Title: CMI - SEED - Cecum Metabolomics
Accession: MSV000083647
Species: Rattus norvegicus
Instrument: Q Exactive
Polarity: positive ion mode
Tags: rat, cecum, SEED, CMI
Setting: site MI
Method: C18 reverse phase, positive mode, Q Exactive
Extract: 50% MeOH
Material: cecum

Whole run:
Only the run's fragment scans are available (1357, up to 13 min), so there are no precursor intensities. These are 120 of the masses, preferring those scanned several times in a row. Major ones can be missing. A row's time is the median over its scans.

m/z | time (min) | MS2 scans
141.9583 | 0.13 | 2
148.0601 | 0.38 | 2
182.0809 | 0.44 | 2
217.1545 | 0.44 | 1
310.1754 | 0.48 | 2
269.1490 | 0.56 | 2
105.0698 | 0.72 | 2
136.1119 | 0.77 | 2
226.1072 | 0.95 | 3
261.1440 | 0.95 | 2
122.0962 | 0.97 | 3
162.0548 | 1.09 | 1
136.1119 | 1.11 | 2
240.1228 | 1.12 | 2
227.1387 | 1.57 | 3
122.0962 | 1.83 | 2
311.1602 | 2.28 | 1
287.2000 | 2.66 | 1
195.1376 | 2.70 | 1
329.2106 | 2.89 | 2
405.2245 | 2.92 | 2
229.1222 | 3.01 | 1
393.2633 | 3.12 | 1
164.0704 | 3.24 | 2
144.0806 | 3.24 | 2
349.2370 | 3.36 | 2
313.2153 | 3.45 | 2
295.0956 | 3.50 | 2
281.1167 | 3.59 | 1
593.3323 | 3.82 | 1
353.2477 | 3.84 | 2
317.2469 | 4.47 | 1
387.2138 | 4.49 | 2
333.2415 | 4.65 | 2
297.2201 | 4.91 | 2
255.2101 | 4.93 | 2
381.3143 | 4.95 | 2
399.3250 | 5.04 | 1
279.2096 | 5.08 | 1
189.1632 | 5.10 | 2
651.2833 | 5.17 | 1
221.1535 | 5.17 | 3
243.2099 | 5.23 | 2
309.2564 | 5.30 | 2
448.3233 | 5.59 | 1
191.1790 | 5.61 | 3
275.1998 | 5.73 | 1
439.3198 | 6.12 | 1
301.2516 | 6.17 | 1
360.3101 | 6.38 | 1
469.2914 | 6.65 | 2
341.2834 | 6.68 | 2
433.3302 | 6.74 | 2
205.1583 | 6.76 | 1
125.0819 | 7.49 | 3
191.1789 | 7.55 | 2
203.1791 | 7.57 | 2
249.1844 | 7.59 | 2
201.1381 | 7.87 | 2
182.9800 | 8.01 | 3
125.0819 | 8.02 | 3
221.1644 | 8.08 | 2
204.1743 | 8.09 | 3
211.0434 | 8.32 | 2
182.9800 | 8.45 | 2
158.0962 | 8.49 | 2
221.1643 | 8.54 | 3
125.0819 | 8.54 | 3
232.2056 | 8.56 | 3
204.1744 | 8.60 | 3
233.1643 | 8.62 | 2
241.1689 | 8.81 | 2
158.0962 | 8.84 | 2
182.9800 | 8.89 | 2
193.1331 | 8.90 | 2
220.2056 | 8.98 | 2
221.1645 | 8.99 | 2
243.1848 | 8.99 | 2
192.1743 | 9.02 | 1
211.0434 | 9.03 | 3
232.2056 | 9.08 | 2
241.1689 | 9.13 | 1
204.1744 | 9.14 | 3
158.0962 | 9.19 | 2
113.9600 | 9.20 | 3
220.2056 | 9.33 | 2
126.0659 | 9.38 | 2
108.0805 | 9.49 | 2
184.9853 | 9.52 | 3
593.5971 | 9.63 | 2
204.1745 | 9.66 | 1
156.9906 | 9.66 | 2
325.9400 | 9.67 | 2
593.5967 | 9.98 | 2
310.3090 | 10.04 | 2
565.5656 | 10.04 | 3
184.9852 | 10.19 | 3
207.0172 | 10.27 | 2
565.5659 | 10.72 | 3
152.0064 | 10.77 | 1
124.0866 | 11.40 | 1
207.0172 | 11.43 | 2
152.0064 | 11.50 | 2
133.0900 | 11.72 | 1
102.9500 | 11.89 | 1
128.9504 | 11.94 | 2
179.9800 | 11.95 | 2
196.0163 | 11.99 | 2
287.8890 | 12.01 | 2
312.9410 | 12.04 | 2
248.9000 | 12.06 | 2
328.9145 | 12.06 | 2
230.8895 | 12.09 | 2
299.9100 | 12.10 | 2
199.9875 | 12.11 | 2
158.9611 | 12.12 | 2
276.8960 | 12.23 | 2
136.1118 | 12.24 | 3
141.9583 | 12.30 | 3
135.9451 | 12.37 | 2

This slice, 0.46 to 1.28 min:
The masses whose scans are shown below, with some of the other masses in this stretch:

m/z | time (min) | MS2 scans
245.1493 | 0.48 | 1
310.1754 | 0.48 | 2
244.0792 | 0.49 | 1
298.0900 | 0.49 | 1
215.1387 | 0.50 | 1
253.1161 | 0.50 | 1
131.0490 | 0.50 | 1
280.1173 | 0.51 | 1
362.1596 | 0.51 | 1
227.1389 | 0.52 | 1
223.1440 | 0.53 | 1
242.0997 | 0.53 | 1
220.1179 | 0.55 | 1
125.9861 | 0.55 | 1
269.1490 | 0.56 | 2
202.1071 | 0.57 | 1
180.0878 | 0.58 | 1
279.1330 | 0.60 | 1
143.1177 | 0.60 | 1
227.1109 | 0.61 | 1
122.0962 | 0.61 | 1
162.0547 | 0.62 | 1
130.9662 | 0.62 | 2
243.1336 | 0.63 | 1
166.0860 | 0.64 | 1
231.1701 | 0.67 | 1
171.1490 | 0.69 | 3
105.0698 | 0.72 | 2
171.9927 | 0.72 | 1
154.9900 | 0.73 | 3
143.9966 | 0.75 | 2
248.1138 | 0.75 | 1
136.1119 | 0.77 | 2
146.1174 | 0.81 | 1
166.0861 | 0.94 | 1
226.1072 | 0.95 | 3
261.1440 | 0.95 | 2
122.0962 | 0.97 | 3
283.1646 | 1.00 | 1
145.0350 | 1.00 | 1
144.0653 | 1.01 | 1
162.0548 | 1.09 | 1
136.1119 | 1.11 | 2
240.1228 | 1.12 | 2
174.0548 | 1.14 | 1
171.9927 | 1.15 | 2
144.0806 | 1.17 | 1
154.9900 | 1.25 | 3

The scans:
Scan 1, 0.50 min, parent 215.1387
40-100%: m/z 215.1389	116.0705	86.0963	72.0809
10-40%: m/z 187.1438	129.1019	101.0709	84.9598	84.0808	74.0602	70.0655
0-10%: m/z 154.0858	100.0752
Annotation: The ion is C10H19N2O3+. A better scan would help confirm this.
Peak assignments: m/z 70.0655 C4H8N+ loss of C6H11NO3 | m/z 72.0809 C4H10N+ loss of C6H9NO3 | m/z 74.0602 C3H8NO+ loss of C7H11NO2 | m/z 84.0808 C5H10N+ loss of C5H9NO3 | m/z 86.0963 C5H12N+ loss of C5H7NO3 | m/z 100.0752 C5H10NO+ loss of C5H9NO2 | m/z 101.0709 C4H9N2O+ loss of C6H10O2 | m/z 116.0705 C5H10NO2+ loss of C5H9NO | m/z 129.1019 C6H13N2O+ loss of C4H6O2 | m/z 154.0858 C8H12NO2+ loss of C2H7NO | m/z 187.1438 C9H19N2O2+ loss of CO | m/z 215.1389 precursor

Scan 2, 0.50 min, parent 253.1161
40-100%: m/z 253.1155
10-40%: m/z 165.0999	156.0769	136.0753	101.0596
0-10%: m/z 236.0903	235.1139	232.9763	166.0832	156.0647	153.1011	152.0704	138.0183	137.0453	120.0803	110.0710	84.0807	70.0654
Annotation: [M+Na]+ of C10H18N2O4; best candidate, uncertain: N,N'-Diacetyl-lysine, CC(=O)NCCCCC(NC(C)=O)C(=O)O. A better scan would help confirm this.
Peak assignments: m/z 70.0654 C4H8N+ loss of C6H10NNaO4 | m/z 84.0807 C5H10N+ loss of C5H8NNaO4 | m/z 101.0596 C5H9O2+ loss of C5H9N2NaO2 | m/z 120.0803 C8H10N+ | m/z 136.0753 C8H10NO+ | m/z 138.0183 C6H4NO3+ | m/z 152.0704 C8H10NO2+ | m/z 153.1011 C8H13N2O+ loss of C2H5NaO3 | m/z 156.0647 C7H10NO3+ loss of C3H8NNaO | m/z 165.0999 C7H14N2NaO+ loss of C3H4O3 | m/z 166.0832 C7H13NNaO2+ loss of C3H5NO2 | m/z 253.1155 precursor
Chance of each structure for C10H18N2O4 [M+Na]+: N,N'-Diacetyl-lysine, CC(=O)NCCCCC(NC(C)=O)C(=O)O, p=0.67 | other, p=0.33

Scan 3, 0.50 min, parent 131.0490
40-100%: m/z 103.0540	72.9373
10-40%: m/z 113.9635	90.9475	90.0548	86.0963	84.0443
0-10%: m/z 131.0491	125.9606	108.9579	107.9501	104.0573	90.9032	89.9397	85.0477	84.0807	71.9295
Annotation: Precursor loses CO to 103.0540. By mass alone: 103.0540 C8H7+, 84.0807 C5H10N+. Formula: undetermined. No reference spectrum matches.

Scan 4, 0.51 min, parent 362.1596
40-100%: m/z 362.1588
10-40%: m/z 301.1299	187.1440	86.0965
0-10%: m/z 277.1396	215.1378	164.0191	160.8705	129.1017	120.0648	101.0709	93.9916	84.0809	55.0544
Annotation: By mass alone: 129.1017 C6H13N2O+, 120.0648 C4H10NO3+, 101.0709 C4H9N2O+, 86.0965 C5H12N+, 84.0809 C5H10N+, 55.0544 C4H7+. Often a marker: 86.0965 (leucine or isoleucine immonium), 84.0809 (lysine or pipecolate immonium); isomers are possible. Formula: undetermined. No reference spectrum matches.

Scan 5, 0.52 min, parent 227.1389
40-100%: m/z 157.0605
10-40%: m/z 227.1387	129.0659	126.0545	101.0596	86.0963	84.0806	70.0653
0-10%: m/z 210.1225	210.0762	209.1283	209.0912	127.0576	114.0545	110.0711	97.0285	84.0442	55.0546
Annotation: [M+H]+ of C11H18N2O3, probably pentobarbital, CCCC(C)C1(CC)C(=O)NC(=O)NC1=O.
Peak assignments: m/z 55.0546 C4H7+ loss of C7H12N2O3 | m/z 70.0653 C4H8N+ loss of C7H11NO3 | m/z 84.0442 C4H6NO+ loss of C7H13NO2 | m/z 84.0806 C5H10N+ loss of C6H9NO3 | m/z 86.0963 C5H12N+ loss of C6H7NO3 | m/z 97.0285 C5H5O2+ loss of C6H14N2O | m/z 101.0596 C5H9O2+ loss of C6H10N2O | m/z 114.0545 C5H8NO2+ loss of C6H11NO | m/z 126.0545 C6H8NO2+ loss of C5H11NO | m/z 129.0659 C5H9N2O2+ loss of C6H10O | m/z 157.0605 C6H9N2O3+ from *C1(CC)C(=O)NC(=O)NC1=O | m/z 209.1283 C11H17N2O2+ loss of H2O | m/z 227.1387 precursor
Chance of each structure for C11H18N2O3 [M+H]+: pentobarbital, CCCC(C)C1(CC)C(=O)NC(=O)NC1=O, p=0.87 | other, p=0.13

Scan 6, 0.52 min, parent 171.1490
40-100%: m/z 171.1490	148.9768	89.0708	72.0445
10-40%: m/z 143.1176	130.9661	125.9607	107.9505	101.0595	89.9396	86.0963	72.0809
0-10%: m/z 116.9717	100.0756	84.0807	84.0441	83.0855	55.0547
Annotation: Tentative composition C9H19N2O+.

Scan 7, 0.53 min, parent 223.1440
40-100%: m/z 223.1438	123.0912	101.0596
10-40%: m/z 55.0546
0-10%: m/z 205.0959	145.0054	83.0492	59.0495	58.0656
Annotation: Tentative composition C12H19N2O2+.
Peak assignments: m/z 55.0546 C4H7+ loss of C8H12N2O2 | m/z 58.0656 C3H8N+ loss of C9H11NO2 | m/z 59.0495 C3H7O+ loss of C9H12N2O | m/z 83.0492 C5H7O+ loss of C7H12N2O | m/z 101.0596 C5H9O2+ loss of C7H10N2 | m/z 123.0912 C7H11N2+ loss of C5H8O2 | m/z 223.1438 precursor

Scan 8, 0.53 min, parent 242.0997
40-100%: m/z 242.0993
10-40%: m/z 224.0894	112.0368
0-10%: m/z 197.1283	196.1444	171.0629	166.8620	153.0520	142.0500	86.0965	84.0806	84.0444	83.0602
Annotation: [M+Na]+ of C9H17NO5, probably pantothenic acid, CC(C)(CO)C(O)C(=O)NCCC(=O)O.
Peak assignments: m/z 84.0444 C4H6NO+ loss of C5H11NaO4 | m/z 84.0806 C5H10N+ loss of C4H7NaO5 | m/z 86.0965 C5H12N+ loss of C4H5NaO5 | m/z 112.0368 C3H7NNaO2+ loss of C6H10O3 | m/z 142.0500 C6H8NO3+ | m/z 153.0520 C6H10NaO3+ loss of C3H7NO2 | m/z 171.0629 C6H12NaO4+ loss of C3H5NO | m/z 224.0894 C9H15NNaO4+ loss of H2O | m/z 242.0993 precursor
Chance of each structure for C9H17NO5 [M+Na]+: pantothenic acid, CC(C)(CO)C(O)C(=O)NCCC(=O)O, p=0.88 | other, p=0.12

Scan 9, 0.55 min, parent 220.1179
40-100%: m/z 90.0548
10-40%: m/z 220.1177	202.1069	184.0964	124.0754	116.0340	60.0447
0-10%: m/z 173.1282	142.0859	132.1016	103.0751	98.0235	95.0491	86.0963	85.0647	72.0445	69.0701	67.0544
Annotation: Comes out with scan 8, and together they fit one molecule, C9H17NO5, as [M+Na]+ there and [M+H]+ here. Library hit: pantothenic acid; C9H17NO5; [M+H]+; CC(C)(CO)C(O)C(=O)NCCC(=O)O.
Peak assignments: m/z 67.0544 C5H7+ loss of C4H11NO5 | m/z 69.0701 C5H9+ loss of C4H9NO5 | m/z 72.0445 C3H6NO+ loss of C6H12O4 | m/z 85.0647 C5H9O+ loss of C4H9NO4 | m/z 86.0963 C5H12N+ loss of C4H6O5 | m/z 90.0548 C3H8NO2+ loss of C6H10O3 | m/z 95.0491 C6H7O+ | m/z 98.0235 C4H4NO2+ | m/z 103.0751 C5H11O2+ from *C(O)C(C)(C)CO | m/z 116.0340 C4H6NO3+ from *C(=O)NCCC(=O)O | m/z 124.0754 C7H10NO+ | m/z 142.0859 C7H12NO2+ loss of C2H6O3 | m/z 184.0964 C9H14NO3+ loss of 2 H2O | m/z 202.1069 C9H16NO4+ loss of H2O | m/z 220.1177 precursor

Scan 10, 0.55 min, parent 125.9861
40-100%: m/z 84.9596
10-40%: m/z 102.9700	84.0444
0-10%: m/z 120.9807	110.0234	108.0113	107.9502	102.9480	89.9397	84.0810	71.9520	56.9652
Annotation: Reads as calcium adduct ion (CaC3H4NO2+).

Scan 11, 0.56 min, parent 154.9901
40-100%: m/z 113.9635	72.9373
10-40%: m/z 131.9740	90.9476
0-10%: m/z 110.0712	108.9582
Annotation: Reads as inorganic or metal-containing ion.

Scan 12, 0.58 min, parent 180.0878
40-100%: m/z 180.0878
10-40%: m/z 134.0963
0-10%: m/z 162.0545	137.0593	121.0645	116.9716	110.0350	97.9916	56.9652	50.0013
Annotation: By mass alone: 134.0963 C9H12N+, 121.0645 C8H9O+, 110.0350 C4H4N3O+. Formula: undetermined. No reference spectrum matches.

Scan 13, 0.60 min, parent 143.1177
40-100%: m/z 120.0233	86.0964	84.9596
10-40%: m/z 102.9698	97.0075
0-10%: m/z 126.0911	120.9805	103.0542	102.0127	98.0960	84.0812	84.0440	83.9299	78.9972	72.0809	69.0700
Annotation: C7H15N2O+; most likely C7H14N2O as [M+H]+. No structure assigned. Some main peaks are unassigned, so the spectrum may be mixed.

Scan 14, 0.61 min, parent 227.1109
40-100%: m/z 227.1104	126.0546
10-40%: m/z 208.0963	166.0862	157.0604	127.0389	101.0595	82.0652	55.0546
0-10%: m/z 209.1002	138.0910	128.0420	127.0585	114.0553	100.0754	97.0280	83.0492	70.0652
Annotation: The ion is C11H16NO4+. The selected precursor is its M+1 isotope peak.

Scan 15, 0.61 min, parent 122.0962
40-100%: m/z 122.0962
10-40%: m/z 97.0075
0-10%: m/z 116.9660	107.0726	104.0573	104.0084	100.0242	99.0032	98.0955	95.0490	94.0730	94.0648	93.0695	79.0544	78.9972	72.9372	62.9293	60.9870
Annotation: Tentative composition C8H12N+.

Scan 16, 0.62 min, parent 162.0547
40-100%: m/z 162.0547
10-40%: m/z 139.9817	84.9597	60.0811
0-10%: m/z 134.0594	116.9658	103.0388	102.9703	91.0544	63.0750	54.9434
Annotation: The ion is C9H8NO2+.

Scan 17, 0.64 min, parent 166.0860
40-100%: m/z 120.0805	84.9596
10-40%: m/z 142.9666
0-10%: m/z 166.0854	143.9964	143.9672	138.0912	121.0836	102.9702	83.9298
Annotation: [M+H]+ of C9H11NO2, probably Phenylalanine, NC(Cc1ccccc1)C(=O)O. Likely class: Carboxylic acids and derivatives.
Peak assignments: m/z 120.0805 C8H10N+ phenylalanine immonium | m/z 166.0854 precursor
Chance of each structure for C9H11NO2 [M+H]+: Phenylalanine, NC(Cc1ccccc1)C(=O)O, p=0.86 | other, p=0.14

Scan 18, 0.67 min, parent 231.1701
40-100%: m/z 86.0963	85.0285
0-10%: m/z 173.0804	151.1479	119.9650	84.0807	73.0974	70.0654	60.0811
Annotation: C11H23N2O3+; most likely C11H22N2O3 as [M+H]+. No structure assigned. Likely class: Carboxylic acids and derivatives.
Peak assignments: m/z 70.0654 C4H8N+ loss of C7H15NO3 | m/z 85.0285 C4H5O2+ loss of C7H18N2O | m/z 86.0963 C5H12N+ loss of C6H11NO3
Chance of each structure for C11H22N2O3 [M+H]+: H-Ile-Val-OH, CCC(C)C(N)C(=O)NC(C(=O)O)C(C)C, p=0.11 | Leucylvaline, CC(C)CC(N)C(=O)NC(C(=O)O)C(C)C, p=0.05 | other, p=0.84

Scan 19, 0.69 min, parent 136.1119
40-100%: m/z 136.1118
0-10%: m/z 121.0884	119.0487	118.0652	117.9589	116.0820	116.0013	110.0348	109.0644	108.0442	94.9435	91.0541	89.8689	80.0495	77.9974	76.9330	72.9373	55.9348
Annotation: The ion is C9H14N+.

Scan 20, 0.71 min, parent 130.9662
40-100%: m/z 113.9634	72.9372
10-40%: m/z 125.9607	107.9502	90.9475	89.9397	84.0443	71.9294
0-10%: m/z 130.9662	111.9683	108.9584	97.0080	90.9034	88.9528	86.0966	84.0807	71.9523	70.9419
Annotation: Reads as inorganic or metal-containing ion.

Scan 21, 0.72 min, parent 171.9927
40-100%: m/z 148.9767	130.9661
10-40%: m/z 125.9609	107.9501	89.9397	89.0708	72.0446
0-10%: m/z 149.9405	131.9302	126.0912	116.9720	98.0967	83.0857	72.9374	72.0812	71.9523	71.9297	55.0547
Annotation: Reads as inorganic or metal-containing ion.

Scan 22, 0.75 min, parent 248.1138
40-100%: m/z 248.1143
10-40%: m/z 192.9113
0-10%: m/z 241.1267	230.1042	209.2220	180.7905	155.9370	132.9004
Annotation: Tentative composition C11H14N5O2+. A better scan would help confirm this.

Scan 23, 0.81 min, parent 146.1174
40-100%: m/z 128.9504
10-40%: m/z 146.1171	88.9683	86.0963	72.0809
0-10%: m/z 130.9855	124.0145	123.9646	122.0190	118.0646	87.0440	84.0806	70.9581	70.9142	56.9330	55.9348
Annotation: The ion is C7H16NO2+. Some main peaks are unassigned, so the spectrum may be mixed.

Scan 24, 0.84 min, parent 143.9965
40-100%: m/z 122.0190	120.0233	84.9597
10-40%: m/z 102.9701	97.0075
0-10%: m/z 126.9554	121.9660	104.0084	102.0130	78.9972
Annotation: Reads as inorganic or metal-containing ion. A better scan would help confirm this.

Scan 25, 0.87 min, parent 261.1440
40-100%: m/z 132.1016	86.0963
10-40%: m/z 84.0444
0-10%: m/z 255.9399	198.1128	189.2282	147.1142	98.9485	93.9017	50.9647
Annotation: Tentatively gamma-Glutamylleucine, CC(C)CC(NC(=O)CCC(N)C(=O)O)C(=O)O or a related isomer (C11H20N2O5, [M+H]+).
Peak assignments: m/z 84.0444 C4H6NO+ loss of C7H15NO4 | m/z 86.0963 C5H12N+ loss of C6H9NO5 | m/z 132.1016 C6H14NO2+ loss of C5H7NO3 | m/z 198.1128 C10H16NO3+ loss of CH5NO2

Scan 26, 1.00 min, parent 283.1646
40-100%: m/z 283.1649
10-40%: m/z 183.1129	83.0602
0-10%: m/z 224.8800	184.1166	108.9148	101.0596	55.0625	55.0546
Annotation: Tentative composition C14H23N2O4+.
Peak assignments: m/z 55.0546 C4H7+ | m/z 83.0602 C4H7N2+ | m/z 101.0596 C5H9O2+ loss of C9H14N2O2 | m/z 183.1129 C9H15N2O2+ loss of C5H8O2 | m/z 283.1649 precursor
Chance of each structure for C14H23N2O4 [M]+: Cc1n(CCCCC(=O)O)cc[n+]1CCCCC(=O)O (in silico), p=0.16 | other, p=0.84

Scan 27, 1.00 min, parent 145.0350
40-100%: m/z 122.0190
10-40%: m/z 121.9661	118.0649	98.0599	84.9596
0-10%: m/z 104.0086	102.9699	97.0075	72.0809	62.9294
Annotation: Formula: undetermined. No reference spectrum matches.

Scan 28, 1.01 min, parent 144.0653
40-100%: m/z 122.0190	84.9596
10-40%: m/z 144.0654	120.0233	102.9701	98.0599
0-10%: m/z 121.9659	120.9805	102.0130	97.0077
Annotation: Tentative composition C6H10NO3+. The call may need more than this one scan. Some main peaks are unassigned, so the spectrum may be mixed.

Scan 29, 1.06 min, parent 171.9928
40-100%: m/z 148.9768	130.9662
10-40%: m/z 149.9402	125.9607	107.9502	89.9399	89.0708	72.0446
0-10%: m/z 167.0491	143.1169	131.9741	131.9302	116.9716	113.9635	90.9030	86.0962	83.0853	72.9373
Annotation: Reads as inorganic or metal-containing ion.

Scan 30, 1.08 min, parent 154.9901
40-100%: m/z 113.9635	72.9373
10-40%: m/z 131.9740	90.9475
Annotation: Reads as inorganic or metal-containing ion.

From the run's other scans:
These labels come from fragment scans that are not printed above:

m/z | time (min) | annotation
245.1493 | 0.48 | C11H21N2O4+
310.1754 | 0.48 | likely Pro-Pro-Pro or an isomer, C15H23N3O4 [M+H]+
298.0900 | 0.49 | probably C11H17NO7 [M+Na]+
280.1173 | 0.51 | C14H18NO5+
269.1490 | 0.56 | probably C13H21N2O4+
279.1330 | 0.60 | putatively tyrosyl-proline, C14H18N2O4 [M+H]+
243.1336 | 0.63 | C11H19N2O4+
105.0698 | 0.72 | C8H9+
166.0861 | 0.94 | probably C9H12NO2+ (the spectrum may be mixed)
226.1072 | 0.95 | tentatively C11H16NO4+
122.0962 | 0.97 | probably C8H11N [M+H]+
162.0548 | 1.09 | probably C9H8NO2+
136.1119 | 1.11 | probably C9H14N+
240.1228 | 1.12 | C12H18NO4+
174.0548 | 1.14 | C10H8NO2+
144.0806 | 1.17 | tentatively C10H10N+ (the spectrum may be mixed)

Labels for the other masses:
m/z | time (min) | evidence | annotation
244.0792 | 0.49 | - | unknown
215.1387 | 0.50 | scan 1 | probably C10H19N2O3+
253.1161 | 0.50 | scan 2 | tentatively N,N'-Diacetyl-lysine, C10H18N2O4 [M+Na]+
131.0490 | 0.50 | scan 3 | unknown
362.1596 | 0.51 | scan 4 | unknown
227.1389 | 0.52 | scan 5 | likely pentobarbital, C11H18N2O3 [M+H]+
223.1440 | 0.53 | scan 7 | tentatively C12H19N2O2+
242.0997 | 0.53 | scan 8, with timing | probably [M+Na]+ of the molecule that gives 220.1179 (putatively pantothenic acid)
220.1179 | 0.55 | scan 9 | putatively pantothenic acid, C9H17NO5 [M+H]+
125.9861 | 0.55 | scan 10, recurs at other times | probably a calcium adduct ion (perhaps background, or a peak's tail)
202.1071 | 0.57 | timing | probably [M+H-H2O]+ of the molecule that gives 220.1179 (putatively pantothenic acid)
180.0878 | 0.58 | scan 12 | unknown
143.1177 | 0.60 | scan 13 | probably C7H14N2O [M+H]+ (the spectrum may be mixed)
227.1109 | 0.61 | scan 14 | perhaps an isotope peak of C11H16NO4+
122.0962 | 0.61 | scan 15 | tentatively C8H12N+
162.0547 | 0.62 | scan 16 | probably C9H8NO2+
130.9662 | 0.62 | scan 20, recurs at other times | probably an inorganic or metal-containing ion (perhaps background, or a peak's tail)
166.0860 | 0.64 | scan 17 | likely Phenylalanine, C9H11NO2 [M+H]+
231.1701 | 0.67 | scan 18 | probably C11H22N2O3 [M+H]+
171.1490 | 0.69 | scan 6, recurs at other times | tentatively C9H19N2O+ (perhaps background, or a peak's tail)
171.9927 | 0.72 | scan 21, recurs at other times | probably an inorganic or metal-containing ion (perhaps background, or a peak's tail)
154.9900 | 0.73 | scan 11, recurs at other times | probably an inorganic or metal-containing ion (perhaps background, or a peak's tail)
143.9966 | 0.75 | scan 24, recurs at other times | probably an inorganic or metal-containing ion (perhaps background, or a peak's tail)
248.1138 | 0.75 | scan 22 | tentatively C11H14N5O2+
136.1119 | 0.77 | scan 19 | probably C9H14N+
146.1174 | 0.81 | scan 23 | probably C7H16NO2+ (the spectrum may be mixed)
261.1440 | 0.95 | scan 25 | tentatively gamma-Glutamylleucine or an isomer, C11H20N2O5 [M+H]+
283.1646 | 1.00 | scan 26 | tentatively C14H23N2O4+
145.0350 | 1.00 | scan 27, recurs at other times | unknown (perhaps background, or a peak's tail)
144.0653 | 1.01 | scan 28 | tentatively C6H10NO3+ (the spectrum may be mixed)
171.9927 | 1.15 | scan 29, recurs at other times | probably an inorganic or metal-containing ion (perhaps background, or a peak's tail)
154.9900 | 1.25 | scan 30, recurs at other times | probably an inorganic or metal-containing ion (perhaps background, or a peak's tail)

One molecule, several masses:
- At 0.55 min, 3 masses probably come from one molecule, putatively pantothenic acid (C9H17NO5): 220.1179 [M+H]+, 242.0997 [M+Na]+ and 202.1071 [M+H-H2O]+.